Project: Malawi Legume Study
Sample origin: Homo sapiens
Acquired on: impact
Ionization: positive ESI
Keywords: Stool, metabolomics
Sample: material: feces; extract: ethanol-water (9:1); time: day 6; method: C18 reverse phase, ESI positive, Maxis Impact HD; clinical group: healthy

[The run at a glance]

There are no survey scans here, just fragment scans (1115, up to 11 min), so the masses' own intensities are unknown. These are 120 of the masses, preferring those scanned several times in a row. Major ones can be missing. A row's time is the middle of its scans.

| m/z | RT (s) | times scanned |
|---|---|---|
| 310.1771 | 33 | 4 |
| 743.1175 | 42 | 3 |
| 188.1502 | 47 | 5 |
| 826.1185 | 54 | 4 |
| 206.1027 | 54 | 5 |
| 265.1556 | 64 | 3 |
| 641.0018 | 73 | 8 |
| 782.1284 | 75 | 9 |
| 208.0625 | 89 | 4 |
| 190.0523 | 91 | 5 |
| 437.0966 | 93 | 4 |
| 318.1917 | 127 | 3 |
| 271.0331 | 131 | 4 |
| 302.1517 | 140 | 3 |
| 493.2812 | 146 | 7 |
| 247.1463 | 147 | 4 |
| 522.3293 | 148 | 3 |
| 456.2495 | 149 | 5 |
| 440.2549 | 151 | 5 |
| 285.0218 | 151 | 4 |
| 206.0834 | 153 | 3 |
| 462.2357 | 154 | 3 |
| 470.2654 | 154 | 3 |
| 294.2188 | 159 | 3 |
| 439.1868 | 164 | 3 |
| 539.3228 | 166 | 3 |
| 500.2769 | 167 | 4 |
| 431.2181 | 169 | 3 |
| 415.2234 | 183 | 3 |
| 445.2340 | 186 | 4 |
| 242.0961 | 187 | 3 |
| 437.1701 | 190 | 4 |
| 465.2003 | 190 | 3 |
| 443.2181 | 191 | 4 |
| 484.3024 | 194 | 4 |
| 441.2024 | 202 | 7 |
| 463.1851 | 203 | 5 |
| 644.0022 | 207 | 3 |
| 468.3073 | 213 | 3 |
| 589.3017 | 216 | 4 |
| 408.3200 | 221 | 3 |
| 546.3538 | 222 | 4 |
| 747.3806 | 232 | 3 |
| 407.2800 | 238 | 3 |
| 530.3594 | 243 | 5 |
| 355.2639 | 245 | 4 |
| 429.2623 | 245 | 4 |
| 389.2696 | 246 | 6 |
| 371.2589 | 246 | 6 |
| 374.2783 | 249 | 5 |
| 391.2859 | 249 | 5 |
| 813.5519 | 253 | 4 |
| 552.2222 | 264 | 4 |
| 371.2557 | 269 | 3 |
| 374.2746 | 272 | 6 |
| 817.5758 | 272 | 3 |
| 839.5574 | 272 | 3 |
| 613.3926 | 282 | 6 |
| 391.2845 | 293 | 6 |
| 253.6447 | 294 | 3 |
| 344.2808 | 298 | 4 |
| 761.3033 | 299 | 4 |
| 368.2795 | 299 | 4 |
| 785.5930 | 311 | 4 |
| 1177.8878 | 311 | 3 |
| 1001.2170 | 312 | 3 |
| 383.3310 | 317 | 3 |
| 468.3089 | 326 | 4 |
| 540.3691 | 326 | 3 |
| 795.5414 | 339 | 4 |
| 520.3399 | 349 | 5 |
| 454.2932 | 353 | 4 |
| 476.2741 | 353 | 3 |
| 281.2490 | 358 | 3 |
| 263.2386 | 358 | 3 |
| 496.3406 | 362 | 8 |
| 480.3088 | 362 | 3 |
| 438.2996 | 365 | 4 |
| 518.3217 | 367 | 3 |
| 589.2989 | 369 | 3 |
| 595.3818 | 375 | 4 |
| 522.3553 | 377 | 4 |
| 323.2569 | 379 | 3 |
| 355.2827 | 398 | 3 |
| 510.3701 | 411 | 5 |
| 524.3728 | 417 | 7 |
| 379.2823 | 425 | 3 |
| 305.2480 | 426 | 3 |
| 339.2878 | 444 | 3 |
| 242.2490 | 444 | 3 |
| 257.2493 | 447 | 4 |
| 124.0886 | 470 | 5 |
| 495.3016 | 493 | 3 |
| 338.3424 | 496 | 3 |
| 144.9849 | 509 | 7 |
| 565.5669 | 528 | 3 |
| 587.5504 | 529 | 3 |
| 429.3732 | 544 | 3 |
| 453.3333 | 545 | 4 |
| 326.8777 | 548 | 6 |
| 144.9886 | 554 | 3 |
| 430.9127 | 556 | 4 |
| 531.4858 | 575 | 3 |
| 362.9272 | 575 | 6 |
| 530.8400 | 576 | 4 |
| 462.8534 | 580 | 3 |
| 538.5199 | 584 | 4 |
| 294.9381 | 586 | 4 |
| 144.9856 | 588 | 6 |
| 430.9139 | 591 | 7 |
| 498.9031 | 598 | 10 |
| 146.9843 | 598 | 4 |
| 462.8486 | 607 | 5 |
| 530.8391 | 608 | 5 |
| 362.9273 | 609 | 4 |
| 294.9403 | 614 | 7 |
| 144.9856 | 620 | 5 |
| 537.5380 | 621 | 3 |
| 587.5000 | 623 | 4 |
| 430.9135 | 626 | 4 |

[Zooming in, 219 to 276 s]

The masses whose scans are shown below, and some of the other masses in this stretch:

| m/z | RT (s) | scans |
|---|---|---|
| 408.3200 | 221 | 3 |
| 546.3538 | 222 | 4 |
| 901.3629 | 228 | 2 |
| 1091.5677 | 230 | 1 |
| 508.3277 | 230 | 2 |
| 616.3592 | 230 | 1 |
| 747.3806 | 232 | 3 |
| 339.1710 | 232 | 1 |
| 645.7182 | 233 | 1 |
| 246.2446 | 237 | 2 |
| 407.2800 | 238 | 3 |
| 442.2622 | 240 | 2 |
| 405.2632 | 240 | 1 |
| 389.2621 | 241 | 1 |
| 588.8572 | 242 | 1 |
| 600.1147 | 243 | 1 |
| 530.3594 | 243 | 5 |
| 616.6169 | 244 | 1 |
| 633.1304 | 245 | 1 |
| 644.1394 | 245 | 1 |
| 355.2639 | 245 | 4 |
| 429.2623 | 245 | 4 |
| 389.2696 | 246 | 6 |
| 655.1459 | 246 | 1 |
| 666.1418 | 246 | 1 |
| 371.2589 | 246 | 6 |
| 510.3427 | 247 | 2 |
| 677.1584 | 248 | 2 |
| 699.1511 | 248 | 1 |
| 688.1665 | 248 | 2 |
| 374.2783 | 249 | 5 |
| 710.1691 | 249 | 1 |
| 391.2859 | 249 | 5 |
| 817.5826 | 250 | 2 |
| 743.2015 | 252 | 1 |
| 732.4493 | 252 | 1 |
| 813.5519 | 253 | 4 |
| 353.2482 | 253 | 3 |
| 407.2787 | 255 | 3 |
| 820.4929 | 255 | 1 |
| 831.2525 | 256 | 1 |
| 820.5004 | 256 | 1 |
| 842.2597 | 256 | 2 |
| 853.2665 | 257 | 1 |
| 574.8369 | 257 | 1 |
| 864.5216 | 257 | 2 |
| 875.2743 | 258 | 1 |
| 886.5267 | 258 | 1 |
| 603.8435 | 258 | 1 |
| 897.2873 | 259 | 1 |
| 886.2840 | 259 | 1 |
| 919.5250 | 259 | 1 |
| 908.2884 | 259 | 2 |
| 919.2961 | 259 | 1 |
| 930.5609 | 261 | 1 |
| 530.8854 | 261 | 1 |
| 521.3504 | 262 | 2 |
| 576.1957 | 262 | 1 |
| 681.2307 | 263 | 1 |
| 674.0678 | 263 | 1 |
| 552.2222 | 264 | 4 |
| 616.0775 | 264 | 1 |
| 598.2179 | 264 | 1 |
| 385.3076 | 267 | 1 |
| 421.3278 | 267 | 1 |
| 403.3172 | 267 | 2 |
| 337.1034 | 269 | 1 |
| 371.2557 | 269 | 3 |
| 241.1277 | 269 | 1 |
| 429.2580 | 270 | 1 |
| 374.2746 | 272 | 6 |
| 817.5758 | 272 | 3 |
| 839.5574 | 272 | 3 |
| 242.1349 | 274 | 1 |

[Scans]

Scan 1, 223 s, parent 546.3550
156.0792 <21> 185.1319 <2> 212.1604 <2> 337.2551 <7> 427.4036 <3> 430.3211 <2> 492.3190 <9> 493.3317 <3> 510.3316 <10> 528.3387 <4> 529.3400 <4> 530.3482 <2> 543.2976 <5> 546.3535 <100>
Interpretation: Tentatively His-CA, CC(CCC(=O)NC(Cc1cnc[nH]1)C(=O)O)C1CCC2C3C(O)CC4CC(O)CCC4(C)C3CC(O)C12C or a related isomer (C30H47N3O6, [M+H]+). Confidence 0.58. Class: Steroids and steroid derivatives.
Peak formulas, by exact mass:
  546.3535: C30H48N3O6+ (precursor)
  528.3387: C30H46N3O5+ (H2O lost)
  510.3316: C30H44N3O4+ (2 H2O lost)
  493.3317: C27H45N2O6+ (C3H3N lost)
  492.3190: C30H42N3O3+ (3 H2O lost)
  185.1319: C14H17+
  156.0792: C11H10N+
Ranked candidates for C30H47N3O6 [M+H]+:
  0.20 His-CA, CC(CCC(=O)NC(Cc1cnc[nH]1)C(=O)O)C1CCC2C3C(O)CC4CC(O)CCC4(C)C3CC(O)C12C
  0.15 CC(CCC(=O)c1ncc(CC(N)C(=O)O)[nH]1)C1CCC2C3C(O)CC4CC(O)CCC4(C)C3CC(O)C12C
  0.65 not listed

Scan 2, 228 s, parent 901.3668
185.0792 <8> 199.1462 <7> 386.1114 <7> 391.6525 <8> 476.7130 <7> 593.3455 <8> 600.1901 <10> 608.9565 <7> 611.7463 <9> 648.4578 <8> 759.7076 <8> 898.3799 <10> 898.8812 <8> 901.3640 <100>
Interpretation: Best ion formula, uncertain: C48H54N4NaO12+. Another ion of the same compound would help confirm this.

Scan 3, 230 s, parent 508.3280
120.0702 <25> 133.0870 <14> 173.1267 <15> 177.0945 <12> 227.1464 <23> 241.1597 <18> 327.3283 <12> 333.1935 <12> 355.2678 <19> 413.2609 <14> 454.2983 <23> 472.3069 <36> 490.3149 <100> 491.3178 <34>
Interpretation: Best ion formula, uncertain: C28H46NO7+. Confidence 0.55.
Peak formulas, by exact mass:
  490.3149: C28H44NO6+ (H2O lost)
  472.3069: C28H42NO5+ (2 H2O lost)
  454.2983: C28H40NO4+ (3 H2O lost)
  241.1597: C17H21O+

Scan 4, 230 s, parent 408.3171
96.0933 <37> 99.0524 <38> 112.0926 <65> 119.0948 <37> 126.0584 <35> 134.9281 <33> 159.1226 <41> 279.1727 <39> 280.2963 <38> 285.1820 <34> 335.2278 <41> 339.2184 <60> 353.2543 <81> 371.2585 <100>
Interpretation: Unknown.

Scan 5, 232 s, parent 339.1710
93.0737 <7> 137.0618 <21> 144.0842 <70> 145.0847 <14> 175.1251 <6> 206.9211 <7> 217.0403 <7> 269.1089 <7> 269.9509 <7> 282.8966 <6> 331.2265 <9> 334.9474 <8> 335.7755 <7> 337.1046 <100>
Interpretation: Best ion formula, uncertain: C20H23N2O3+. A better scan would help confirm this. Much of the strong signal is not assigned to this ion.

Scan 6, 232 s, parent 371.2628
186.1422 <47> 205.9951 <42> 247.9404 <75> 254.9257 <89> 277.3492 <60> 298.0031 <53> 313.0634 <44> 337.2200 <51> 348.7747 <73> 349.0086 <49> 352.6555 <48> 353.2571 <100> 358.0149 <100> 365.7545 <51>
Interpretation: Best ion formula, uncertain: C24H35O3+. A better scan would help confirm this. Much of the strong signal is not assigned to this ion.

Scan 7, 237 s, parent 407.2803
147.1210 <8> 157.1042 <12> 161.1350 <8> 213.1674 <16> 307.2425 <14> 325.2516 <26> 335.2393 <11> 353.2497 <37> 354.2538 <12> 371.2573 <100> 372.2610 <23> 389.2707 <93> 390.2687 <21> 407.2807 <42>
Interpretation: Likely 3-alpha-7-beta-12-keto, CC(CCC(=O)O)C1CCC2C3C(O)CC4CC(O)CCC4(C)C3CC(=O)C12C or a close isomer (C24H38O5, [M+H]+). Confidence 0.77.
Peak formulas, by exact mass:
  407.2807: C24H39O5+ (precursor)
  389.2707: C24H37O4+ (H2O lost)
  371.2573: C24H35O3+ (2 H2O lost)
  353.2497: C24H33O2+ (3 H2O lost)
  335.2393: C24H31O+
  325.2516: C23H33O+
  307.2425: C23H31+
Ranked candidates for C24H38O5 [M+H]+:
  0.24 3-alpha-7-beta-12-keto, CC(CCC(=O)O)C1CCC2C3C(O)CC4CC(O)CCC4(C)C3CC(=O)C12C
  0.09 CC(CCC(=O)O)C1CCC2C3C(=O)CC4CC(O)CCC4(C)C3C(O)CC12C
  0.08 3alpha,12beta-Dihydroxy-11-oxo-5beta-cholan-24-oic Acid, CC(CCC(=O)O)C1CCC2C3CCC4CC(O)CCC4(C)C3C(=O)C(O)C12C
  0.03 CC(CCC(=O)O)C1CC(=O)C2C3CCC4CC(O)CCC4(C)C3CC(O)C12C
  0.56 not listed

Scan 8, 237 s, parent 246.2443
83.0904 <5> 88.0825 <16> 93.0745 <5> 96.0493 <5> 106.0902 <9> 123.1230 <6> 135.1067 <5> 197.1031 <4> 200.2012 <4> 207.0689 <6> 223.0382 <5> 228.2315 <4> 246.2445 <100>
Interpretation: Best ion formula, uncertain: C14H32NO2+. A better scan would help confirm this.

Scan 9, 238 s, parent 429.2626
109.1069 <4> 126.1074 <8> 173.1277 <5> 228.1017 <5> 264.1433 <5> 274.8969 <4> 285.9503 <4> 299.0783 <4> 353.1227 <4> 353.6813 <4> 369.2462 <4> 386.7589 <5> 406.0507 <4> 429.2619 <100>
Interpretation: Ion formula C24H38NaO5+; adduct and structure open. Another ion of the same compound would help confirm this.

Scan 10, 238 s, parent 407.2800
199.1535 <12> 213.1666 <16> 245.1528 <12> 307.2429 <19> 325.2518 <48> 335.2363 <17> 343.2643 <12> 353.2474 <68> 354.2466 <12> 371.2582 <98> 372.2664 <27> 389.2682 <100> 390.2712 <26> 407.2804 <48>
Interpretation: Likely 3-alpha-7-beta-12-keto, CC(CCC(=O)O)C1CCC2C3C(O)CC4CC(O)CCC4(C)C3CC(=O)C12C or a close isomer (C24H38O5, [M+H]+). Confidence 0.77.
Peak formulas, by exact mass:
  407.2804: C24H39O5+ (precursor)
  389.2682: C24H37O4+ (H2O lost)
  371.2582: C24H35O3+ (2 H2O lost)
  353.2474: C24H33O2+ (3 H2O lost)
  343.2643: C23H35O2+ (CH2O2 + H2O lost)
  335.2363: C24H31O+
  325.2518: C23H33O+
  307.2429: C23H31+
  245.1528: C16H21O2+ (C8H18O3 lost)
Ranked candidates for C24H38O5 [M+H]+:
  0.25 3-alpha-7-beta-12-keto, CC(CCC(=O)O)C1CCC2C3C(O)CC4CC(O)CCC4(C)C3CC(=O)C12C
  0.09 CC(CCC(=O)O)C1CCC2C3C(=O)CC4CC(O)CCC4(C)C3C(O)CC12C
  0.08 3alpha,12beta-Dihydroxy-11-oxo-5beta-cholan-24-oic Acid, CC(CCC(=O)O)C1CCC2C3CCC4CC(O)CCC4(C)C3C(=O)C(O)C12C
  0.03 CC(CCC(=O)O)C1CC(=O)C2C3CCC4CC(O)CCC4(C)C3CC(O)C12C
  0.55 not listed

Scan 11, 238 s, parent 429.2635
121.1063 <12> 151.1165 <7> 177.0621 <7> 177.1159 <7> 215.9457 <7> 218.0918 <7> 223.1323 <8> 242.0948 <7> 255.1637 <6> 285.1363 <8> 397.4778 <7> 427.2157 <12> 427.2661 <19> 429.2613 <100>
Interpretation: Ion formula C24H38NaO5+; adduct and structure open. Another ion of the same compound would help confirm this.

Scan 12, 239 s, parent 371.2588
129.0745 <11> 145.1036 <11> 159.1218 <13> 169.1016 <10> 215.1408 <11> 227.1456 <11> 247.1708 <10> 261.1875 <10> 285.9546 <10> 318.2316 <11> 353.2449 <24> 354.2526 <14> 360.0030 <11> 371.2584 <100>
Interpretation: Best ion formula, uncertain: C24H35O3+. Possibly formed in the source.

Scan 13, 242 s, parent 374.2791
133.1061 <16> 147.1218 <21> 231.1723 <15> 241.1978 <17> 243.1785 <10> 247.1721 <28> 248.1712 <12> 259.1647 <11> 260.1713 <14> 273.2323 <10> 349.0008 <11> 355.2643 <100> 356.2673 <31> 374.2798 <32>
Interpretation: Ranked ion formulas (unconfirmed): C22H36N3O2+ 0.57. If right, neutral C22H35N3O2, [M+H]+. If C22H36N3O2+: assigned product ions: 273.2323 C18H29N2+, 247.1721 C16H23O2+, 241.1978 C18H25+, 231.1723 C16H23O+.

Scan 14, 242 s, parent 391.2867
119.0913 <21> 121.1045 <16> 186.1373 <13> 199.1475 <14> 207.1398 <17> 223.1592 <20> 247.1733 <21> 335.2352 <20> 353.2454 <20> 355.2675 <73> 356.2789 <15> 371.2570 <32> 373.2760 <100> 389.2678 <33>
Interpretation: Best ion formula, uncertain: C24H39O4+.

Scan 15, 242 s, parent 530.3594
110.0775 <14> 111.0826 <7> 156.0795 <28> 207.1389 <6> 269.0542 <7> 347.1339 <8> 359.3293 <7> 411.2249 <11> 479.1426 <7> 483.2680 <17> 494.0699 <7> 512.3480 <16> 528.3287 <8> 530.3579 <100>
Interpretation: Ion formula C30H48N3O5+; adduct and structure open. A better scan would help confirm this.

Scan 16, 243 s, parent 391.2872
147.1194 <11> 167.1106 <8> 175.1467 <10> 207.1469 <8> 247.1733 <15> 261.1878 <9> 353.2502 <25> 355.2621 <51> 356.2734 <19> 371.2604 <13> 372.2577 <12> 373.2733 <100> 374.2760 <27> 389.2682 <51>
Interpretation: Ion formula C24H39O4+; adduct and structure open. Confidence 1.00. Class: Steroids and steroid derivatives.
Peak formulas, by exact mass:
  373.2733: C24H37O3+ (H2O lost)
  355.2621: C24H35O2+ (2 H2O lost)
  261.1878: C17H25O2+ (C7H14O2 lost)
  175.1467: C13H19+
Ranked candidates:
  0.06 3beta-Hydroxy-11-oxo-5beta-cholan-24-oic Acid, CC(CCC(=O)O)C1CCC2C3CCC4CC(O)CCC4(C)C3C(=O)CC12C as [M+H]+
  0.04 cholic acid, CC(CCC(=O)O)C1CCC2C3C(O)CC4CC(O)CCC4(C)C3CC(O)C12C as [M+H-H2O]+
  0.04 3a,7k-chenodeoxy-cholic-acid, CC(CCC(=O)O)C1CCC2C3C(=O)CC4CC(O)CCC4(C)C3CCC12C as [M+H]+
  0.86 not listed

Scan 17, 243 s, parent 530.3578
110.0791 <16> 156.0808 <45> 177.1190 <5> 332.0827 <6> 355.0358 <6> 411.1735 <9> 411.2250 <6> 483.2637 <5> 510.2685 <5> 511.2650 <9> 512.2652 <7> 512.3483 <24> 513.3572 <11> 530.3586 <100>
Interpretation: Ion formula C30H48N3O5+; adduct and structure open. A better scan would help confirm this.

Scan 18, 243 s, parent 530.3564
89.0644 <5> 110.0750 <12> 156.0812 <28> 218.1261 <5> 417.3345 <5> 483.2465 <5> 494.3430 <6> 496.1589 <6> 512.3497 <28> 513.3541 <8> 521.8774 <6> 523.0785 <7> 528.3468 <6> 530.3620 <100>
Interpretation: Best ion formula, uncertain: C30H48N3O5+.

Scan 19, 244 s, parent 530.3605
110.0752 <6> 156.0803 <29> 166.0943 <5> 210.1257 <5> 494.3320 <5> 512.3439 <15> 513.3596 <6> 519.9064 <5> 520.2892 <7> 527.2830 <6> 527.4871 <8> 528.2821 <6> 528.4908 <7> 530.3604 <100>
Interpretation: Best ion formula, uncertain: C30H48N3O5+.

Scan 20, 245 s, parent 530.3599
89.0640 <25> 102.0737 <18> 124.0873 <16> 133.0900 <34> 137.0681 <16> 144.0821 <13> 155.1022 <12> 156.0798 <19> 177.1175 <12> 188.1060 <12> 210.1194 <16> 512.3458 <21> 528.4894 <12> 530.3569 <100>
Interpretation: Best ion formula, uncertain: C30H48N3O5+. A better scan would help confirm this. Confidence 0.78.
Peak formulas, by exact mass:
  530.3569: C30H48N3O5+ (precursor)
  512.3458: C30H46N3O4+ (H2O lost)
  188.1060: C12H14NO+
  156.0798: C11H10N+
  144.0821: C10H10N+
  124.0873: C6H10N3+

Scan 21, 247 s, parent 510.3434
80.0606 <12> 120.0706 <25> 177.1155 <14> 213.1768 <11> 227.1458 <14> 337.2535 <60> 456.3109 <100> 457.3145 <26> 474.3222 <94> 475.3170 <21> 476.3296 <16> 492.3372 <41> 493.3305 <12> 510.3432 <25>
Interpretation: Likely Thr-CA, CC(O)C(NC(=O)CCC(C)C1CCC2C3C(O)CC4CC(O)CCC4(C)C3CC(O)C12C)C(=O)O or a close isomer (C28H47NO7, [M+H]+). Confidence 0.85.
Peak formulas, by exact mass:
  510.3432: C28H48NO7+ (precursor)
  492.3372: C28H46NO6+ (H2O lost)
  474.3222: C28H44NO5+ (2 H2O lost)
  456.3109: C28H42NO4+ (3 H2O lost)
  227.1458: C16H19O+

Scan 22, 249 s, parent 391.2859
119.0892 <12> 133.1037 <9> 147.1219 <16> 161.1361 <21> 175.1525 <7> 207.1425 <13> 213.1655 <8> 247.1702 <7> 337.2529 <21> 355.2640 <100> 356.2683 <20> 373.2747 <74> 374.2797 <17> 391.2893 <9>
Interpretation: Ion formula C24H39O4+; adduct and structure open. A better scan would help confirm this. Confidence 0.98.
Peak formulas, by exact mass:
  373.2747: C24H37O3+ (H2O lost)
  355.2640: C24H35O2+ (2 H2O lost)
  337.2529: C24H33O+ (3 H2O lost)
  247.1702: C16H23O2+ (C8H16O2 lost)
  213.1655: C16H21+ (C8H18O4 lost)

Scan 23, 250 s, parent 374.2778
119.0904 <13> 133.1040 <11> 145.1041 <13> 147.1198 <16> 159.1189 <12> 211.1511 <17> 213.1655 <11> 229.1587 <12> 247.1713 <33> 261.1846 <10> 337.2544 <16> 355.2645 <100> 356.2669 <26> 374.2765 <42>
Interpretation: Ranked ion formulas (unconfirmed): C22H36N3O2+ 0.25.

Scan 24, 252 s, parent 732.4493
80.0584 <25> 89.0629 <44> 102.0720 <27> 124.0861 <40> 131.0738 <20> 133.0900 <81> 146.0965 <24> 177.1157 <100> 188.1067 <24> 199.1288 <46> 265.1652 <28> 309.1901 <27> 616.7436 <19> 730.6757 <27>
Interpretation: Best ion formula, uncertain: C37H66NO13+. A better scan would help confirm this.

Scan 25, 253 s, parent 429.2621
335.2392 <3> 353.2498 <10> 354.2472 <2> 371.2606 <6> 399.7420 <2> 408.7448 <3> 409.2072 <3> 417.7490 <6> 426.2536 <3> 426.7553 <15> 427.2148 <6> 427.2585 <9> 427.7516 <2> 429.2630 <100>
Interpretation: Ion formula C24H38NaO5+; adduct and structure open.

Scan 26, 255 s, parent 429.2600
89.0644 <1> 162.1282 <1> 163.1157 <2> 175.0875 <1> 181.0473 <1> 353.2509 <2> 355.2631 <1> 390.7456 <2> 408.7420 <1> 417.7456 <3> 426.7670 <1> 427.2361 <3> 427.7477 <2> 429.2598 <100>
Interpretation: Best ion formula, uncertain: C24H38NaO5+. A better scan would help confirm this.

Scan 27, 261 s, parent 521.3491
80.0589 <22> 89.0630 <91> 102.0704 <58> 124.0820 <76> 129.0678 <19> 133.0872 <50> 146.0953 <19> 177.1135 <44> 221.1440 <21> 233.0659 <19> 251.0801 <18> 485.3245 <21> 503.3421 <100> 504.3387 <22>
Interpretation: Neutral losses: H2O to 503.3421, 2 H2O to 485.3245.

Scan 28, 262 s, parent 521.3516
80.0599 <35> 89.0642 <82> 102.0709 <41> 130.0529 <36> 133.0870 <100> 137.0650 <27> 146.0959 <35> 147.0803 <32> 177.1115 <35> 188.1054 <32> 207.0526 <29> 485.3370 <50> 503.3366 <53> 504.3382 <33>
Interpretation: Best ion formula, uncertain: C29H49N2O6+. Another ion of the same compound would help confirm this.

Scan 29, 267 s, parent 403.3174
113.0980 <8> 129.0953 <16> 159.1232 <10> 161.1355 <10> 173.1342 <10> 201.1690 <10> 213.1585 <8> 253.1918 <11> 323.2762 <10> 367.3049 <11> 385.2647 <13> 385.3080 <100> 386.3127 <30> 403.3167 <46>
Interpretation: Best ion formula, uncertain: C26H43O3+. Confidence 0.53.
Peak formulas, by exact mass:
  403.3167: C26H43O3+ (precursor)
  385.3080: C26H41O2+ (H2O lost)
  323.2762: C24H35+
  173.1342: C13H17+
  113.0980: C7H13O+

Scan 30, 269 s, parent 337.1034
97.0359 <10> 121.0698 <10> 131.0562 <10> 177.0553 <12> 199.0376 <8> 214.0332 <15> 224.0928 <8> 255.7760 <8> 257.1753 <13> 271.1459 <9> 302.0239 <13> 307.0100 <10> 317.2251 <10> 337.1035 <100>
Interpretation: Ion formula C18H18NaO5+; adduct and structure open. Another ion of the same compound would help confirm this.

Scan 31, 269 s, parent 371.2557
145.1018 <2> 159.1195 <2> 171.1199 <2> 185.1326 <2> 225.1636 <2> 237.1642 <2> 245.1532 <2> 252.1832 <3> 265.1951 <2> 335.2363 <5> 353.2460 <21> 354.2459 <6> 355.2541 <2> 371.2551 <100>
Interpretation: C24H35O3+; most likely C24H38O5 as [M+H-2H2O]+. No structure assigned. Confidence 0.73.
Peak formulas, by exact mass:
  371.2551: C24H35O3+ (precursor)
  353.2460: C24H33O2+ (H2O lost)
  335.2363: C24H31O+ (2 H2O lost)
  265.1951: C20H25+ (C4H10O3 lost)
  245.1532: C16H21O2+ (C8H14O lost)
  237.1642: C18H21+ (C6H14O3 lost)
  225.1636: C17H21+ (C7H14O3 lost)
  185.1326: C14H17+ (C10H18O3 lost)
  145.1018: C11H13+
Ranked candidates for C24H38O5 [M+H-2H2O]+:
  0.12 CC(CCC(=O)O)C1CCC2C3C(=CC(O)C12C)C1(C)CCC(O)CC1CC3O
  0.10 CC(CCC(=O)O)C1CCC2C3C(=O)C(O)C4CC(O)CCC4(C)C3CCC12C
  0.03 CC(CCC(=O)O)C1CCC2C3C(O)C=C4CC(O)CCC4(C)C3C(O)CC12C
  0.75 not listed

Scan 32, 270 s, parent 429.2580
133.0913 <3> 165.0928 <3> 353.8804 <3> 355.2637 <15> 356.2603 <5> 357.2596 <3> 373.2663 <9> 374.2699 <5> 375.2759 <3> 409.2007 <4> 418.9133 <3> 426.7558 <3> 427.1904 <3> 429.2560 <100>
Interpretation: Best ion formula, uncertain: C24H38NaO5+. A better scan would help confirm this.

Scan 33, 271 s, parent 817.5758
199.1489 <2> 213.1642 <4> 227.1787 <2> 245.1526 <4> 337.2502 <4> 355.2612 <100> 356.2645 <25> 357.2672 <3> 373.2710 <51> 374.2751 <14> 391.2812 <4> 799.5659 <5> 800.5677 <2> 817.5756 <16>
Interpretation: Best ion formula, uncertain: C48H81O10+. A better scan would help confirm this. Confidence 0.89.
Peak formulas, by exact mass:
  817.5756: C48H81O10+ (precursor)
  799.5659: C48H79O9+ (H2O lost)
  373.2710: C24H37O3+
  355.2612: C24H35O2+
  337.2502: C24H33O+
  245.1526: C16H21O2+

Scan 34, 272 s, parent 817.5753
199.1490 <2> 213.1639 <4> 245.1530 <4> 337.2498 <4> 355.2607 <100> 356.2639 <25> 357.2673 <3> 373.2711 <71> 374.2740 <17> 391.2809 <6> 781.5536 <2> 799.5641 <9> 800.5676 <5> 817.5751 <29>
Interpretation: Best ion formula, uncertain: C48H81O10+. A better scan would help confirm this. Confidence 0.87.
Peak formulas, by exact mass:
  817.5751: C48H81O10+ (precursor)
  799.5641: C48H79O9+ (H2O lost)
  391.2809: C24H39O4+
  373.2711: C24H37O3+
  355.2607: C24H35O2+
  213.1639: C16H21+

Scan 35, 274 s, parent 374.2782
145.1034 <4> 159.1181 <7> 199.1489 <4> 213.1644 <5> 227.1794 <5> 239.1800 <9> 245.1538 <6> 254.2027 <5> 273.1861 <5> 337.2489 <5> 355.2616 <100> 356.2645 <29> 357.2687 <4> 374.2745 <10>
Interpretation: Ranked ion formulas (unconfirmed): C22H36N3O2+ 0.27; C20H37N3NaO2+ 0.10.

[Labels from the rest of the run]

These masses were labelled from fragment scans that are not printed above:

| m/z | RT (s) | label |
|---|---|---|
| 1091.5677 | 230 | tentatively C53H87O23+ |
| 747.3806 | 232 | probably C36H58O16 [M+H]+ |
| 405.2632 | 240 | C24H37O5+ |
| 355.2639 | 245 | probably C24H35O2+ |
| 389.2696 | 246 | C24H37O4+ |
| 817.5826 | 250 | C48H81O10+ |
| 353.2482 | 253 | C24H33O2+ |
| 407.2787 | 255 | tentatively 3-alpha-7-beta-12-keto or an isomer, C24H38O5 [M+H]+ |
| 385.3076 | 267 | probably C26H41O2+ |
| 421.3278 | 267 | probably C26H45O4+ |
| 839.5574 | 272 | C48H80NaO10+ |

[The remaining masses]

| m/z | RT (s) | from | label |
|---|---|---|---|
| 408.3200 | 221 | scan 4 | unknown |
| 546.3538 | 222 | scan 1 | tentatively His-CA or an isomer, C30H47N3O6 [M+H]+ |
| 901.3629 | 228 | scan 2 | tentatively C48H54N4NaO12+ |
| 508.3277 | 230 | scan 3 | tentatively C28H46NO7+ |
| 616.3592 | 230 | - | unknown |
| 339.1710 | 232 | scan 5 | tentatively C20H23N2O3+ (the spectrum may be mixed) |
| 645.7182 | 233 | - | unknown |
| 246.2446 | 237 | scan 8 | tentatively C14H32NO2+ |
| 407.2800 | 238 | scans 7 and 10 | likely 3-alpha-7-beta-12-keto or an isomer, C24H38O5 [M+H]+ |
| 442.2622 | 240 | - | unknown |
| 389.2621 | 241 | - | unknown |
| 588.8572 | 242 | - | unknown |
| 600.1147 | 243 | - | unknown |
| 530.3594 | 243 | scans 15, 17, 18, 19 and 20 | probably C30H48N3O5+ |
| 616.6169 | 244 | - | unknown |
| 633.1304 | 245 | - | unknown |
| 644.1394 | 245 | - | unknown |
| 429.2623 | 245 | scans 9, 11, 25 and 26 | probably C24H38NaO5+ |
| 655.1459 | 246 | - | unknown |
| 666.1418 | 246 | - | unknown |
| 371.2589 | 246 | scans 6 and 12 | tentatively C24H35O3+ (the spectrum may be mixed) |
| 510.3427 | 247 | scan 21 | likely Thr-CA or an isomer, C28H47NO7 [M+H]+ |
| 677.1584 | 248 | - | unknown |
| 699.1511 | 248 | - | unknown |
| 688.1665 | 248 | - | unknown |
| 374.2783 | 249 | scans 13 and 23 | unknown |
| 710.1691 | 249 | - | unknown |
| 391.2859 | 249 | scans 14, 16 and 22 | tentatively C24H39O4+ |
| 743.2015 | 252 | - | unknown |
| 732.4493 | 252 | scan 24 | tentatively C37H66NO13+ |
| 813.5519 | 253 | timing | probably [2M+H]+ of the molecule that gives 407.2787 (tentatively 3-alpha-7-beta-12-keto or an isomer) |
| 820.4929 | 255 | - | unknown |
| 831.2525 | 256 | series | likely a PEG-type polymer or detergent, in a series with steps of C2H4O |
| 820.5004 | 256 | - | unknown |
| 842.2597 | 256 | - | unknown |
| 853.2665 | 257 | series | likely a PEG-type polymer or detergent, in a series with steps of C2H4O |
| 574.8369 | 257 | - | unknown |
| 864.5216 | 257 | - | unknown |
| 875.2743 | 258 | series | likely a PEG-type polymer or detergent, in a series with steps of C2H4O |
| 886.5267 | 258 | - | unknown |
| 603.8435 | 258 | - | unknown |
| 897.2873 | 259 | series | likely a PEG-type polymer or detergent, in a series with steps of C2H4O |
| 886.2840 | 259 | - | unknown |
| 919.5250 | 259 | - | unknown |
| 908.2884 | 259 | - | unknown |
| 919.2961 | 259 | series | likely a PEG-type polymer or detergent, in a series with steps of C2H4O |
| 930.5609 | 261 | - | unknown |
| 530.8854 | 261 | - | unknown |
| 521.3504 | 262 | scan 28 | tentatively C29H49N2O6+ |
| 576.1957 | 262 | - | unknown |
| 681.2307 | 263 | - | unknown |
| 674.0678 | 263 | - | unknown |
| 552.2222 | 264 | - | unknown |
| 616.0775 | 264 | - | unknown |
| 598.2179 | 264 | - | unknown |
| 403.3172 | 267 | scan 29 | tentatively C26H43O3+ |
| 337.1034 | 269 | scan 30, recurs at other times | probably C18H18NaO5+ (perhaps background, or a peak's tail) |
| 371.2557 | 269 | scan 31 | probably C24H38O5 [M+H-2H2O]+ |
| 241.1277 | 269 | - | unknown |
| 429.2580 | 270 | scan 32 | tentatively C24H38NaO5+ |
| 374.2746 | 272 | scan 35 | unknown |
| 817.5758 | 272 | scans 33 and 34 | tentatively C48H81O10+ |
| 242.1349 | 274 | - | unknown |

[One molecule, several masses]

- At 255 s, 2 masses probably come from one molecule, tentatively 3-alpha-7-beta-12-keto or an isomer (C24H38O5): 407.2787 [M+H]+ and 813.5519 [2M+H]+.